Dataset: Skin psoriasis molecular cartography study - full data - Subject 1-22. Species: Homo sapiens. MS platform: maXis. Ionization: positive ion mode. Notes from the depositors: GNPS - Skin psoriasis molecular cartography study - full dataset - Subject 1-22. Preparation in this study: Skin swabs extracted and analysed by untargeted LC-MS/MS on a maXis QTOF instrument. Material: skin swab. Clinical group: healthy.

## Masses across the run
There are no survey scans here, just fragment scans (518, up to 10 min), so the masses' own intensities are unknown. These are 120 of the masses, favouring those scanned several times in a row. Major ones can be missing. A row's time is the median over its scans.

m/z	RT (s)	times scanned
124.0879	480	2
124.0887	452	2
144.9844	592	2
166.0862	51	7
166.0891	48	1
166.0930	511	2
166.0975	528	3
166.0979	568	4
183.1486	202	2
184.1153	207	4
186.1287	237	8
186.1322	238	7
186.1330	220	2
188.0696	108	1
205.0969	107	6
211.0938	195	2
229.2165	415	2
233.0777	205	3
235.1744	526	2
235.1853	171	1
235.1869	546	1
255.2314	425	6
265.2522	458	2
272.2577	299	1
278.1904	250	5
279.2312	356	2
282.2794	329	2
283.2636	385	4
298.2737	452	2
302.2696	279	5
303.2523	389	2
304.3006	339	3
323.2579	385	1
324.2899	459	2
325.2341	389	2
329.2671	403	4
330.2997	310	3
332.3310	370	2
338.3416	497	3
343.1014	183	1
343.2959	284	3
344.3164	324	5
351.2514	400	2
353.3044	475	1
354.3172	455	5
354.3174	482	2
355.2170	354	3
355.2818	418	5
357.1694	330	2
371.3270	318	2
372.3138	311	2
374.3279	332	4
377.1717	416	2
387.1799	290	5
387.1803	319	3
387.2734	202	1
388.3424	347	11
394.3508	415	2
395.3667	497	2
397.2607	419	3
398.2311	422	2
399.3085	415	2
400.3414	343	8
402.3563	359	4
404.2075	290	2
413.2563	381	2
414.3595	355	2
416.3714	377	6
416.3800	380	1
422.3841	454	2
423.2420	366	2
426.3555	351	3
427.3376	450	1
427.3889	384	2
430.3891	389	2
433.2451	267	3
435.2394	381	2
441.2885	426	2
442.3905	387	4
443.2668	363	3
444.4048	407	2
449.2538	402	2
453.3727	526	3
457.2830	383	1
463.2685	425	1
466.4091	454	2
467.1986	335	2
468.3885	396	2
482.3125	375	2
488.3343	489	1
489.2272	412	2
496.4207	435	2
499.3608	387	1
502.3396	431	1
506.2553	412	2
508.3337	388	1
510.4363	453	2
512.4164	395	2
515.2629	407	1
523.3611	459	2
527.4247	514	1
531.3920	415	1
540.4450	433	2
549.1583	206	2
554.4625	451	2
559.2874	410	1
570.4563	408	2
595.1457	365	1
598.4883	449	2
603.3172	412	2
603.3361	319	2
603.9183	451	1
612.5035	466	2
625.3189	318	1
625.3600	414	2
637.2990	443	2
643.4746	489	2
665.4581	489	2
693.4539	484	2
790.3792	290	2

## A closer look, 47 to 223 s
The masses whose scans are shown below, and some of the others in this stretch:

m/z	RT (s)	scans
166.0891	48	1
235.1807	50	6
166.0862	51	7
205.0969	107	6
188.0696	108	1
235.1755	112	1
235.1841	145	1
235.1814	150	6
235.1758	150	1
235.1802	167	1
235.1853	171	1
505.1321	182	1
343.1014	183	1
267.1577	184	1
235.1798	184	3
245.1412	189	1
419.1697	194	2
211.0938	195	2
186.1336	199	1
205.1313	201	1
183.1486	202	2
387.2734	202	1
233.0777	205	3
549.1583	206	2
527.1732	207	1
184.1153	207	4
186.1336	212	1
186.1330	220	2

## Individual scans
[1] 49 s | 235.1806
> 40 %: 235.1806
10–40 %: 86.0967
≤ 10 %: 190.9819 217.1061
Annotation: C14H23N2O+; most likely C14H22N2O as [M+H]+. No structure assigned. (p = 0.84).
Fragment ions: 86.0967: C5H12N+; 235.1806: precursor

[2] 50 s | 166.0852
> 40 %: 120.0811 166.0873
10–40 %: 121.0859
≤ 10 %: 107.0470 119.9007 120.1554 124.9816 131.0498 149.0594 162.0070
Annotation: [M+H]+ of C9H11NO2, probably Phenylalanine, NC(Cc1ccccc1)C(=O)O. A better scan would help confirm this. (p = 0.81).
Fragment ions: 120.0811: C8H10N+ phenylalanine immonium; 131.0498: C9H7O+ loss of H2O + NH3; 149.0594: C9H9O2+ loss of NH3; 166.0873: precursor
Possible structures for C9H11NO2 [M+H]+ (probability): Phenylalanine, NC(Cc1ccccc1)C(=O)O 0.81; not listed 0.19

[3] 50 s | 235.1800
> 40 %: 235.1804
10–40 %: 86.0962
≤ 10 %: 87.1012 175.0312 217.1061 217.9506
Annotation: C14H23N2O+; most likely C14H22N2O as [M+H]+. No structure assigned.

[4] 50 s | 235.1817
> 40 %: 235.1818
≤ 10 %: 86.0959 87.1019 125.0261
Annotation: Tentative composition C14H23N2O+. A better scan would help confirm this.

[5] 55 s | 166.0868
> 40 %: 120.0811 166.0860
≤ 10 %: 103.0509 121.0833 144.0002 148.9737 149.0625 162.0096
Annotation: Tentative composition C9H12NO2+. A better scan would help confirm this. (p = 0.74).
Fragment ions: 120.0811: C8H10N+ loss of CH2O2; 166.0860: precursor
Possible structures (probability): Cinnamic acid, O=C(O)C=Cc1ccccc1 as [M+NH4]+ 0.26; Phenylalanine, NC(Cc1ccccc1)C(=O)O as [M+H]+ 0.07; not listed 0.67

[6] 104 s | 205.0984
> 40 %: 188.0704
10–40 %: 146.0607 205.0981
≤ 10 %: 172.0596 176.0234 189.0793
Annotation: [M+H]+ of C11H12N2O2, probably Tryptophan, NC(Cc1c[nH]c2ccccc12)C(=O)O. (p = 0.75).
Fragment ions: 146.0607: C9H8NO+ loss of C2H5NO; 188.0704: C11H10NO2+ loss of NH3; 205.0981: precursor
Possible structures for C11H12N2O2 [M+H]+ (probability): Tryptophan, NC(Cc1c[nH]c2ccccc12)C(=O)O 0.75; 2-(1H-indol-3-ylmethylamino)acetic acid, O=C(O)CNCc1c[nH]c2ccccc12 0.05; not listed 0.20

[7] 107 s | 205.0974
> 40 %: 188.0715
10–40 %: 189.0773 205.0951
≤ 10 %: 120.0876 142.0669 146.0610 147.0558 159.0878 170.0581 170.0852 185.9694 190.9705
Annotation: [M+H]+ of C11H12N2O2, probably Tryptophan, NC(Cc1c[nH]c2ccccc12)C(=O)O. (p = 0.77). Class: Indoles and derivatives.
Fragment ions: 146.0610: C9H8NO+ loss of C2H5NO; 147.0558: C8H7N2O+ loss of C3H6O; 188.0715: C11H10NO2+ loss of NH3; 205.0951: precursor
Possible structures for C11H12N2O2 [M+H]+ (probability): Tryptophan, NC(Cc1c[nH]c2ccccc12)C(=O)O 0.77; not listed 0.23

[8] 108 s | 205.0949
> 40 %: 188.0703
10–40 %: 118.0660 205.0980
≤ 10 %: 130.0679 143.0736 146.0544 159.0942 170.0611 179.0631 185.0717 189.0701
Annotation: C11H13N2O2+; most likely C11H12N2O2 as [M+H]+. No structure assigned. (p = 0.81).
Fragment ions: 118.0660: C8H8N+ loss of C3H5NO2; 188.0703: C11H10NO2+ loss of NH3; 205.0980: precursor
Possible structures for C11H12N2O2 [M+H]+ (probability): 2-(1H-indol-3-ylmethylamino)acetic acid, O=C(O)CNCc1c[nH]c2ccccc12 0.13; Tryptophan, NC(Cc1c[nH]c2ccccc12)C(=O)O 0.05; not listed 0.82

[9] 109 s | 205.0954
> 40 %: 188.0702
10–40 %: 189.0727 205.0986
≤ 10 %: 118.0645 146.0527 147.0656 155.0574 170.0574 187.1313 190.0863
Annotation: C11H13N2O2+; most likely C11H12N2O2 as [M+H]+. No structure assigned. A better scan would help confirm this. (p = 0.76).
Fragment ions: 188.0702: C11H10NO2+ loss of NH3; 205.0986: precursor
Possible structures for C11H12N2O2 [M+H]+ (probability): 2-(1H-indol-3-ylmethylamino)acetic acid, O=C(O)CNCc1c[nH]c2ccccc12 0.11; Tryptophan, NC(Cc1c[nH]c2ccccc12)C(=O)O 0.04; not listed 0.85

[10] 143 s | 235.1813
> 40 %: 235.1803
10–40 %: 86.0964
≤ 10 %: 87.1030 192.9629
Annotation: Tentative composition C14H23N2O+. (p = 0.64).
Fragment ions: 86.0964: C5H12N+; 235.1803: precursor

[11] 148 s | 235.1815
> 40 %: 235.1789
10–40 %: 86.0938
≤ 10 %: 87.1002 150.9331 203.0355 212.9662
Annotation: Tentative composition C14H23N2O+. A better scan would help confirm this.

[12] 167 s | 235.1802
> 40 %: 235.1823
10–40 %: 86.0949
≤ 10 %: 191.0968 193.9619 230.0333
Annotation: The ion is C14H23N2O+. A better scan would help confirm this.

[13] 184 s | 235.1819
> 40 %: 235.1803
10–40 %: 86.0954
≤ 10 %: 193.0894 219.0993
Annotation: Tentative composition C14H23N2O+. A better scan would help confirm this. (p = 0.65).
Fragment ions: 86.0954: C5H12N+; 235.1803: precursor

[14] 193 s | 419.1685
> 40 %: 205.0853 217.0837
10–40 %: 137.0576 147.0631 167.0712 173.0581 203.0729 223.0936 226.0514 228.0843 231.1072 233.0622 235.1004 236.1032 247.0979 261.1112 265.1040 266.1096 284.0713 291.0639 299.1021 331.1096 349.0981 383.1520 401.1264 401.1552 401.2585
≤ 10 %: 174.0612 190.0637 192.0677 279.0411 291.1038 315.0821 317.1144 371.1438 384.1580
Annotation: Tentatively syringaresinol, COc1cc(C2OCC3C(c4cc(OC)c(O)c(OC)c4)OCC23)cc(OC)c1O (C22H26O8, [M+H]+).

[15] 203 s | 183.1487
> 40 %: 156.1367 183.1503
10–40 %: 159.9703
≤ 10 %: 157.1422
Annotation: The ion is C10H19N2O+. A better scan would help confirm this.

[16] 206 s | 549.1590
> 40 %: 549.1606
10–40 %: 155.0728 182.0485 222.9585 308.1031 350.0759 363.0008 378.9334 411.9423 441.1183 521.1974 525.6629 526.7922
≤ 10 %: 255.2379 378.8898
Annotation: Tentative composition C24H30NaO13+. A better scan would help confirm this.

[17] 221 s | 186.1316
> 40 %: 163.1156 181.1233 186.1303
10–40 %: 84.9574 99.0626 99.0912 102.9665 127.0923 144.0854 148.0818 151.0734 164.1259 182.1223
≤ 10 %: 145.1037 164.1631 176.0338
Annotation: Neutral losses: C3H6 to 144.0854.

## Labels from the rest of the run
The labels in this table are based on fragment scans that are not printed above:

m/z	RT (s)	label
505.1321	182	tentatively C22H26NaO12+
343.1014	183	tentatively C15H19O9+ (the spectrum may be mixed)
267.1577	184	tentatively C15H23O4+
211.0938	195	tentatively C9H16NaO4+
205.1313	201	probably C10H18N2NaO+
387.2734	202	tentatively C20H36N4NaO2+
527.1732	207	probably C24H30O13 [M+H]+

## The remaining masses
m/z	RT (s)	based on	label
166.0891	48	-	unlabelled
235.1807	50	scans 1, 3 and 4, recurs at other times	probably C14H22N2O [M+H]+ (perhaps background, or a peak's tail)
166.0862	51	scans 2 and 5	likely Phenylalanine, C9H11NO2 [M+H]+
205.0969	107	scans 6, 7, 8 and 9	likely Tryptophan, C11H12N2O2 [M+H]+
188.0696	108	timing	probably [M+H-NH3]+ of the molecule that gives 205.0969 (likely Tryptophan)
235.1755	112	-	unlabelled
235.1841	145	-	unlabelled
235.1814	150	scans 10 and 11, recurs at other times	tentatively C14H23N2O+ (perhaps background, or a peak's tail)
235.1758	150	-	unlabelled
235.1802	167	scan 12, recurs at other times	probably C14H23N2O+ (perhaps background, or a peak's tail)
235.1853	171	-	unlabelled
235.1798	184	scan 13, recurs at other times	tentatively C14H23N2O+ (perhaps background, or a peak's tail)
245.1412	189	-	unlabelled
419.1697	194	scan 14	tentatively syringaresinol, C22H26O8 [M+H]+
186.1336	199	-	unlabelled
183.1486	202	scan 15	probably C10H19N2O+
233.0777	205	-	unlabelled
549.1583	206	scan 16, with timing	probably [M+Na]+ of the molecule that gives 527.1732 (C24H30O13)
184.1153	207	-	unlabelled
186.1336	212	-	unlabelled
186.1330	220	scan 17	unlabelled

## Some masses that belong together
- At 107 s, 2 masses probably come from one molecule, likely Tryptophan (C11H12N2O2): 205.0969 [M+H]+ and 188.0696 [M+H-NH3]+.
- At 207 s, 2 masses probably come from one molecule, C24H30O13: 527.1732 [M+H]+ and 549.1583 [M+Na]+.